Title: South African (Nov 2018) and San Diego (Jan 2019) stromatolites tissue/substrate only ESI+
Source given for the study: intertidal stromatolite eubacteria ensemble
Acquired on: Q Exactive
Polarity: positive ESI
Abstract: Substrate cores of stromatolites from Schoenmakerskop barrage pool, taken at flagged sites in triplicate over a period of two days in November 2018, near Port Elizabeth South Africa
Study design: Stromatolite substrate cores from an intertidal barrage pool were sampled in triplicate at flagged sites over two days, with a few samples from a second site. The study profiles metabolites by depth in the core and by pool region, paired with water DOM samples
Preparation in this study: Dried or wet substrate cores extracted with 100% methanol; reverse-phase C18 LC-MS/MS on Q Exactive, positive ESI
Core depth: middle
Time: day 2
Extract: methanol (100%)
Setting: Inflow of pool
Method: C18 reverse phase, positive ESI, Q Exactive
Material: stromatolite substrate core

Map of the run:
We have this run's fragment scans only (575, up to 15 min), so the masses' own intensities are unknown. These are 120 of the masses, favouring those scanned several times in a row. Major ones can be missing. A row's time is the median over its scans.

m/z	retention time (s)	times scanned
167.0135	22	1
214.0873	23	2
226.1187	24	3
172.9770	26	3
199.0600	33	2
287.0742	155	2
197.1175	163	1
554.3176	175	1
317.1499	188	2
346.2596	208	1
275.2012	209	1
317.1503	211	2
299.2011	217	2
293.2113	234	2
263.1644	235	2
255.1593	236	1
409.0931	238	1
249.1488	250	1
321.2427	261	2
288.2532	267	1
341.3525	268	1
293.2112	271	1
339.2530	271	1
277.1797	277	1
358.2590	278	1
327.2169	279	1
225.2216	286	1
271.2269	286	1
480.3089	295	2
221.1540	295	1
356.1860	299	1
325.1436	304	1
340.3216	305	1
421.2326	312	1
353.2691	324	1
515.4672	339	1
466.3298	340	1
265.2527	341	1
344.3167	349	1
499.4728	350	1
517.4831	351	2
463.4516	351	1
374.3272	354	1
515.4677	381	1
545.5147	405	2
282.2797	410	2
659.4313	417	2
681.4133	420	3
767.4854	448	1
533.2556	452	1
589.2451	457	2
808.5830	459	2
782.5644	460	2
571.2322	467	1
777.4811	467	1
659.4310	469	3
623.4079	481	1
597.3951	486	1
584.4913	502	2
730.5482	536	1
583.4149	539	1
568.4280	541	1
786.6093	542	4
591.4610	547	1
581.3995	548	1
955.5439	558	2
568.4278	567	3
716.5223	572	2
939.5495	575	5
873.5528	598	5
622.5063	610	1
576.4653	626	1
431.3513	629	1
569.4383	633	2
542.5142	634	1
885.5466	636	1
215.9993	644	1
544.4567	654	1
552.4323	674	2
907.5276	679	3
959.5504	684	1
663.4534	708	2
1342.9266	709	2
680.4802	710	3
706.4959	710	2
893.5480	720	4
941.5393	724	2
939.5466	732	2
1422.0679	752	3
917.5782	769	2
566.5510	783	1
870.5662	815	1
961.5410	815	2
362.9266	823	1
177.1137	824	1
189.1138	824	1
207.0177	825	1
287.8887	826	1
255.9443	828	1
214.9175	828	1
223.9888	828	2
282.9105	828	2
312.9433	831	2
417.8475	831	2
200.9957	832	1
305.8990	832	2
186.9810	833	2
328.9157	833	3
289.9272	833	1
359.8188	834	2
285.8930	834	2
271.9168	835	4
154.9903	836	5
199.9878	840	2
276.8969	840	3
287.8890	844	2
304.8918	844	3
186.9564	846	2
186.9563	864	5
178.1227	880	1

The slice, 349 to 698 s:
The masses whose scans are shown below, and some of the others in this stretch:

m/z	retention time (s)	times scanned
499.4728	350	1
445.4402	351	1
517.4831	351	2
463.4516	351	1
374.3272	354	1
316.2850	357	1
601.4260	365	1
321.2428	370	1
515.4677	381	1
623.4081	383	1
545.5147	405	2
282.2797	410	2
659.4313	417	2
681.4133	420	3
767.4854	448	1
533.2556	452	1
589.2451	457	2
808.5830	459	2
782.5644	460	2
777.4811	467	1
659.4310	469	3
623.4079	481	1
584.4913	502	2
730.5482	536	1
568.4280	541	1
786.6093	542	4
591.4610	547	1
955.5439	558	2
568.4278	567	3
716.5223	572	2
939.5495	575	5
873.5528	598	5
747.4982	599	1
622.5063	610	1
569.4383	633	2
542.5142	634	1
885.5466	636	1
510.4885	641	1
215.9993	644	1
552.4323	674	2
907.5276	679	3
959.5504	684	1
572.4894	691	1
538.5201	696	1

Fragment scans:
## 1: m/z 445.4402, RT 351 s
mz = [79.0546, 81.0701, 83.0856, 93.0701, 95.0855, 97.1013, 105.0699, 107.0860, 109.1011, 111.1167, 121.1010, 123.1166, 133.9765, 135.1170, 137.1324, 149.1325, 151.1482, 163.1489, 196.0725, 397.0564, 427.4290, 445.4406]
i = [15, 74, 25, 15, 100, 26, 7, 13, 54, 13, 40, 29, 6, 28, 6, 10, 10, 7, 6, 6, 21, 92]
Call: Ion formula probably C31H57O+.
Annotated peaks:
445.4406 C31H57O+ (precursor)
427.4290 C31H55+ (loss of H2O)
163.1489 C12H19+
151.1482 C11H19+
149.1325 C11H17+
137.1324 C10H17+
135.1170 C10H15+
123.1166 C9H15+
121.1010 C9H13+
111.1167 C8H15+
109.1011 C8H13+
107.0860 C8H11+
105.0699 C8H9+
97.1013 C7H13+
95.0855 C7H11+
93.0701 C7H9+
83.0856 C6H11+
81.0701 C6H9+
79.0546 C6H7+

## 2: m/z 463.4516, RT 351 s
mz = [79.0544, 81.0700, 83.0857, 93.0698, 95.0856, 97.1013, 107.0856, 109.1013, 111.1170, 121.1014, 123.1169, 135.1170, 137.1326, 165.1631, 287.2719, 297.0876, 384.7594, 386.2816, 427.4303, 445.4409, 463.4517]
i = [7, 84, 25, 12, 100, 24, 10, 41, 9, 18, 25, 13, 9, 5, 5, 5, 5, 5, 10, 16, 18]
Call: Composition C31H59O2+; not identified further.
Annotated peaks:
463.4517 C31H59O2+ (precursor)
445.4409 C31H57O+ (loss of H2O)
427.4303 C31H55+ (loss of 2 H2O)
165.1631 C12H21+
137.1326 C10H17+
135.1170 C10H15+
123.1169 C9H15+
121.1014 C9H13+
111.1170 C8H15+
109.1013 C8H13+
107.0856 C8H11+
97.1013 C7H13+
95.0856 C7H11+
93.0698 C7H9+
83.0857 C6H11+
81.0700 C6H9+
79.0544 C6H7+

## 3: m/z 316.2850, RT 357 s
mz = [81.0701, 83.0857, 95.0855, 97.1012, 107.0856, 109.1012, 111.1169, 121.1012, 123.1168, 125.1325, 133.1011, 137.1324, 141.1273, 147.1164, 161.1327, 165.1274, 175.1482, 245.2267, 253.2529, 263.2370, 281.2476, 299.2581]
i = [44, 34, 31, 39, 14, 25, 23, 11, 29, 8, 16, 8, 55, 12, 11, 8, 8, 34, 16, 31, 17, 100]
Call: Composition C18H38NO3+; not identified further. Likely class: Fatty Acyls.
Annotated peaks:
299.2581 C18H35O3+ (loss of NH3)
281.2476 C18H33O2+ (loss of H2O + NH3)
263.2370 C18H31O+ (loss of 2 H2O + NH3)
253.2529 C17H33O+ (loss of CH5NO2)
245.2267 C18H29+
165.1274 C11H17O+
161.1327 C12H17+
147.1164 C11H15+
141.1273 C9H17O+
137.1324 C10H17+
133.1011 C10H13+
125.1325 C9H17+
123.1168 C9H15+
121.1012 C9H13+
111.1169 C8H15+
109.1012 C8H13+
107.0856 C8H11+
97.1012 C7H13+
95.0855 C7H11+
83.0857 C6H11+
81.0701 C6H9+

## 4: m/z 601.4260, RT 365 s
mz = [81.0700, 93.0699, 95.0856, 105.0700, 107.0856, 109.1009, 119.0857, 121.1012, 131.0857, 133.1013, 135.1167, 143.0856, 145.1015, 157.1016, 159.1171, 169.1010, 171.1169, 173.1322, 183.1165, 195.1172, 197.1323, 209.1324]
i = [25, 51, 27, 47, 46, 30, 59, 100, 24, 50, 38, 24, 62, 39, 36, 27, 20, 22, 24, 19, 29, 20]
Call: Composition C40H57O4+; not identified further. Likely class: Prenol lipids.
Annotated peaks:
209.1324 C16H17+
197.1323 C15H17+
195.1172 C15H15+
183.1165 C14H15+
173.1322 C13H17+
171.1169 C13H15+
169.1010 C13H13+
159.1171 C12H15+
157.1016 C12H13+
145.1015 C11H13+
143.0856 C11H11+
135.1167 C10H15+
133.1013 C10H13+
131.0857 C10H11+
121.1012 C9H13+
119.0857 C9H11+
109.1009 C8H13+
107.0856 C8H11+
105.0700 C8H9+
95.0856 C7H11+
93.0699 C7H9+
81.0700 C6H9+

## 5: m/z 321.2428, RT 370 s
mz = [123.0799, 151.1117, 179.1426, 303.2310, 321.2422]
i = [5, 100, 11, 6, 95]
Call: Composition C20H33O3+; not identified further.
Annotated peaks:
321.2422 C20H33O3+ (precursor)
303.2310 C20H31O2+ (loss of H2O)
179.1426 C12H19O+
151.1117 C10H15O+
123.0799 C8H11O+

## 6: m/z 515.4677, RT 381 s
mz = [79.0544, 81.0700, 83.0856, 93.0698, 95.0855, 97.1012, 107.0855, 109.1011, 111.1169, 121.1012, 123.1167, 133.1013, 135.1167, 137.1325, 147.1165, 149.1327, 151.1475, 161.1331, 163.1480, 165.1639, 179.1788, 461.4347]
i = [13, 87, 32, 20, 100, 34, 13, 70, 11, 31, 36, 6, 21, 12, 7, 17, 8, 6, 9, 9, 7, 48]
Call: Ion C31H63O5+, likely [M+H]+ of C31H62O5; structure open.
Annotated peaks:
461.4347 C31H57O2+ (loss of 3 H2O)
179.1788 C13H23+
165.1639 C12H21+
163.1480 C12H19+
161.1331 C12H17+
151.1475 C11H19+
149.1327 C11H17+
147.1165 C11H15+
137.1325 C10H17+
135.1167 C10H15+
133.1013 C10H13+
123.1167 C9H15+
121.1012 C9H13+
111.1169 C8H15+
109.1011 C8H13+
107.0855 C8H11+
97.1012 C7H13+
95.0855 C7H11+
93.0698 C7H9+
83.0856 C6H11+
81.0700 C6H9+
79.0544 C6H7+
Possible structures for C31H62O5 [M+H]+ (probability):
2-[2,2,3,3-tetrakis(2-hydroxyethyl)cyclohenicosyl]ethanol, OCCC1CCCCCCCCCCCCCCCCCCC(CCO)(CCO)C1(CCO)CCO 13%
[2,2,3,3-tetrakis(hydroxymethyl)cyclohexacosyl]methanol, OCC1CCCCCCCCCCCCCCCCCCCCCCCC(CO)(CO)C1(CO)CO 6%
not listed 81%

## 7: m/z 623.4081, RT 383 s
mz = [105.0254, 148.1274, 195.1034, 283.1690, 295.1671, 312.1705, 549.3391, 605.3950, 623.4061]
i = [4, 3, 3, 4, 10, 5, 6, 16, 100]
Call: Ion C40H56NaO4+, likely [M+Na]+ of C40H56O4; structure open.
Annotated peaks:
623.4061 C40H56NaO4+ (precursor)
605.3950 C40H54NaO3+ (loss of H2O)
312.1705 C18H25NaO3+•
295.1671 C18H24NaO2+
283.1690 C19H23O2+
Possible structures for C40H56O4 [M+Na]+ (probability):
9'-cis-neoxanthin, CC(C=C=C1C(C)(C)CC(O)CC1(C)O)=CC=CC(C)=CC=CC=C(C)C=CC=C(C)C=CC12OC1(C)CC(O)CC2(C)C 25%
not listed 75%

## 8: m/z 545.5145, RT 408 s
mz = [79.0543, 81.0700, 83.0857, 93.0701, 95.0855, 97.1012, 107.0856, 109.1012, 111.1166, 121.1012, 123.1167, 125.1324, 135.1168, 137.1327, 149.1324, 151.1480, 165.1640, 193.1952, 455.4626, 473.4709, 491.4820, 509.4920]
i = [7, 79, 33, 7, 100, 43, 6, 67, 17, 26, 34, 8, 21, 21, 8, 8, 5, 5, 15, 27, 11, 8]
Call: Ion C33H69O5+, likely [M+H]+ of C33H68O5; structure open.
Annotated peaks:
509.4920 C33H65O3+ (loss of 2 H2O)
491.4820 C33H63O2+ (loss of 3 H2O)
473.4709 C33H61O+
455.4626 C33H59+
193.1952 C14H25+
165.1640 C12H21+
151.1480 C11H19+
149.1324 C11H17+
137.1327 C10H17+
135.1168 C10H15+
125.1324 C9H17+
123.1167 C9H15+
121.1012 C9H13+
111.1166 C8H15+
109.1012 C8H13+
107.0856 C8H11+
97.1012 C7H13+
95.0855 C7H11+
93.0701 C7H9+
83.0857 C6H11+
81.0700 C6H9+
79.0543 C6H7+

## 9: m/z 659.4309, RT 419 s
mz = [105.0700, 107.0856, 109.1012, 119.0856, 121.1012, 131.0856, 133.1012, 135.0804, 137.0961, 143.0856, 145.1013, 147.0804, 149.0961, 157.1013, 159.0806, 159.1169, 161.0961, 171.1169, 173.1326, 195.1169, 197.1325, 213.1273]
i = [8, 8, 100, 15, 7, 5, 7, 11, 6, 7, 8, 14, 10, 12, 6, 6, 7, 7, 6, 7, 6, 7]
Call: Fucoxanthin, C42H58O6, [M+H]+, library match (level 2). SMILES CC(=O)OC1CC(C)(C)C(=C=CC(C)=CC=CC(C)=CC=CC=C(C)C=CC=C(C)C(=O)CC23OC2(C)CC(O)CC3(C)C)C(C)(O)C1 A positional isomer or stereoisomer could give the same spectrum. (Prenol lipids).
Annotated peaks:
213.1273 C15H17O+
197.1325 C15H17+
195.1169 C15H15+
173.1326 C13H17+
171.1169 C13H15+
161.0961 C11H13O+
159.1169 C12H15+
159.0806 C11H11O+
157.1013 C12H13+
149.0961 C10H13O+
147.0804 C10H11O+
145.1013 C11H13+
143.0856 C11H11+
137.0961 C9H13O+
135.0804 C9H11O+
133.1012 C10H13+
131.0856 C10H11+
121.1012 C9H13+
119.0856 C9H11+
109.1012 C8H13+
107.0856 C8H11+
105.0700 C8H9+

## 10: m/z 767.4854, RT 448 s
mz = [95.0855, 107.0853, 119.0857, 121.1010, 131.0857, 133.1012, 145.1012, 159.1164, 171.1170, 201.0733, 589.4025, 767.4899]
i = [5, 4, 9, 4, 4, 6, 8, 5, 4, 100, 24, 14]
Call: Ion C47H68NaO7+, likely [M+Na]+ of C47H68O7; structure open. Likely class: Prenol lipids.
Annotated peaks:
767.4899 C47H68NaO7+ (precursor)
589.4025 C40H54NaO2+
201.0733 C7H14NaO5+
171.1170 C13H15+
159.1164 C12H15+
145.1012 C11H13+
133.1012 C10H13+
131.0857 C10H11+
121.1010 C9H13+
119.0857 C9H11+
107.0853 C8H11+
95.0855 C7H11+

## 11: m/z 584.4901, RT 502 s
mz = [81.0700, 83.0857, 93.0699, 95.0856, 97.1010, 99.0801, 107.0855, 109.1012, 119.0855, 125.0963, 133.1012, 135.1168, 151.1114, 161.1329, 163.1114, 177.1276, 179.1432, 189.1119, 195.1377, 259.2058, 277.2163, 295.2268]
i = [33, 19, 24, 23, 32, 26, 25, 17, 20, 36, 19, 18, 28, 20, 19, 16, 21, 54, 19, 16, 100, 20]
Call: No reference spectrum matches. Tentative formulas, best first: C34H66NO6+, score 0.72. The first would be C34H62O6 as [M+NH4]+. If C34H66NO6+: peaks explained: 295.2268 C18H31O3+, 277.2163 C18H29O2+, 259.2058 C18H27O+, 195.1377 C12H19O2+, 189.1119 C9H17O4+, 179.1432 C12H19O+, 177.1276 C12H17O+, 163.1114 C11H15O+, 161.1329 C12H17+, 151.1114 C10H15O+, 135.1168 C10H15+, 133.1012 C10H13+, 125.0963 C8H13O+, 119.0855 C9H11+, 109.1012 C8H13+, 107.0855 C8H11+, 99.0801 C6H11O+, 97.1010 C7H13+, 95.0856 C7H11+, 93.0699 C7H9+, 83.0857 C6H11+, 81.0700 C6H9+.

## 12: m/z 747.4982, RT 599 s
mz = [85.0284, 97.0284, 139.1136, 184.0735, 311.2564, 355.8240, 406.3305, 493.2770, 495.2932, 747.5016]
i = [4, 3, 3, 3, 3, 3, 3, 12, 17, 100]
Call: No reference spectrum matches. Formula: undetermined. Small ions: 97.0284 C5H5O2+, 85.0284 C4H5O2+.

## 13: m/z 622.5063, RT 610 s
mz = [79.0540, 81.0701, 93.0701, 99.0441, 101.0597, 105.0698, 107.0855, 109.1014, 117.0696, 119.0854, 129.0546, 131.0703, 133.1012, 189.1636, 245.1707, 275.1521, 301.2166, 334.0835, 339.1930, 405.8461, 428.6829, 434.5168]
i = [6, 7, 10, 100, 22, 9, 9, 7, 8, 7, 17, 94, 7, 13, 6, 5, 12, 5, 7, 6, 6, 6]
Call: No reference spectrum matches. Tentative formulas, best first: C37H68NO6+, score 0.46. Small ions: 133.1012 C10H13+, 131.0703 C6H11O3+, 129.0546 C6H9O3+, 119.0854 C9H11+, 117.0696 C9H9+, 109.1014 C8H13+, 107.0855 C8H11+, 105.0698 C8H9+, 101.0597 C5H9O2+, 99.0441 C5H7O2+, 93.0701 C7H9+, 81.0701 C6H9+, 79.0540 C6H7+.

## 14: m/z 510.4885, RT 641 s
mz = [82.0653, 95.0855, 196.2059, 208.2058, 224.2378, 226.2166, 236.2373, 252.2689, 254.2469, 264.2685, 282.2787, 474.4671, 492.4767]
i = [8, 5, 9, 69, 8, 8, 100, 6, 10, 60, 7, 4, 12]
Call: Level 3: Cer 32:1;O2 | C32H63NO3 | [M+H]+. Only the total of carbons and double bonds is known.
Annotated peaks:
492.4767 C32H62NO2+ (loss of H2O)
474.4671 C32H60NO+ (loss of 2 H2O)
282.2787 C18H36NO+
264.2685 C18H34N+
254.2469 C16H32NO+
252.2689 C17H34N+
236.2373 C16H30N+
226.2166 C14H28NO+
224.2378 C15H30N+
208.2058 C14H26N+
196.2059 C13H26N+
95.0855 C7H11+
82.0653 C5H8N+

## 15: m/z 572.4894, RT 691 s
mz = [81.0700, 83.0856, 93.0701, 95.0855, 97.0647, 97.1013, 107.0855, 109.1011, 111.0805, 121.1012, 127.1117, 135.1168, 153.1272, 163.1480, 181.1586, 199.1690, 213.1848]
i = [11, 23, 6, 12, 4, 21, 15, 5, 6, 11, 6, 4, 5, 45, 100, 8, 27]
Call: Ion formula probably C33H66NO6+.
Annotated peaks:
213.1848 C13H25O2+
199.1690 C12H23O2+
181.1586 C12H21O+
163.1480 C12H19+
153.1272 C10H17O+
135.1168 C10H15+
127.1117 C8H15O+
121.1012 C9H13+
111.0805 C7H11O+
109.1011 C8H13+
107.0855 C8H11+
97.1013 C7H13+
97.0647 C6H9O+
95.0855 C7H11+
93.0701 C7H9+
83.0856 C6H11+
81.0700 C6H9+

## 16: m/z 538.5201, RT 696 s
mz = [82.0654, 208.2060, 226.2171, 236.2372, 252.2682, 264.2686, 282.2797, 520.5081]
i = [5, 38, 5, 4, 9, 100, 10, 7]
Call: Lipid: Cer 34:1;O2 (C34H67NO3, [M+H]+).
Annotated peaks:
520.5081 C34H66NO2+ (loss of H2O)
282.2797 C18H36NO+
264.2686 C18H34N+
252.2682 C17H34N+
236.2372 C16H30N+
226.2171 C14H28NO+
208.2060 C14H26N+
82.0654 C5H8N+

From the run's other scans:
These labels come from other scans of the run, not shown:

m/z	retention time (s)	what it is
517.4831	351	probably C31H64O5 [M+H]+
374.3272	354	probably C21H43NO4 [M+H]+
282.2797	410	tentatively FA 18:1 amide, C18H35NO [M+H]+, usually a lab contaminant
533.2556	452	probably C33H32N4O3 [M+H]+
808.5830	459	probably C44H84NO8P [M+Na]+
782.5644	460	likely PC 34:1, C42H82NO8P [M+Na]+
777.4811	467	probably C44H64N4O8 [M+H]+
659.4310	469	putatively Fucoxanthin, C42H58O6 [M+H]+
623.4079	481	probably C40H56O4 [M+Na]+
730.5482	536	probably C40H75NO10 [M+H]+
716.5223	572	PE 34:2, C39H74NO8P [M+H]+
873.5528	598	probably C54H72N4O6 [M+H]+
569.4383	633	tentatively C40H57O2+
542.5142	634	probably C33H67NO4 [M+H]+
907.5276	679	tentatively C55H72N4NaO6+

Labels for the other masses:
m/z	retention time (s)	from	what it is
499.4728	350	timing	probably [M+H-H2O]+ of the molecule that gives 517.4831 (C31H64O5)
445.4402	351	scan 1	tentatively C31H57O+
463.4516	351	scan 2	C31H59O2+
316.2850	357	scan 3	C18H38NO3+
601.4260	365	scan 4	C40H57O4+
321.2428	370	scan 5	C20H33O3+
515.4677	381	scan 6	probably C31H62O5 [M+H]+
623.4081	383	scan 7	probably C40H56O4 [M+Na]+
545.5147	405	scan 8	probably C33H68O5 [M+H]+
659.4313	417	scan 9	putatively Fucoxanthin, C42H58O6 [M+H]+
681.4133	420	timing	probably [M+Na]+ of the molecule that gives 659.4313 (putatively Fucoxanthin)
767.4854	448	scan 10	probably C47H68O7 [M+Na]+
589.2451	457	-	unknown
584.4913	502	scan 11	unknown
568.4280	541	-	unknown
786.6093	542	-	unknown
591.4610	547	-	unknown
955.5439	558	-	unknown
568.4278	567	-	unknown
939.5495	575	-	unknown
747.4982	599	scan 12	unknown
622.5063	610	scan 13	unknown
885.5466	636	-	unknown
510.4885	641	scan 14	Cer 32:1;O2, C32H63NO3 [M+H]+
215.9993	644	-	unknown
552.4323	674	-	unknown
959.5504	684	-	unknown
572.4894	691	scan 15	tentatively C33H66NO6+
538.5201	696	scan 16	Cer 34:1;O2, C34H67NO3 [M+H]+

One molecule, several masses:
- At 351 s, 2 masses probably come from one molecule, C31H64O5: 517.4831 [M+H]+ and 499.4728 [M+H-H2O]+.
- At 417 s, 2 masses probably come from one molecule, putatively Fucoxanthin (C42H58O6): 659.4313 [M+H]+ and 681.4133 [M+Na]+.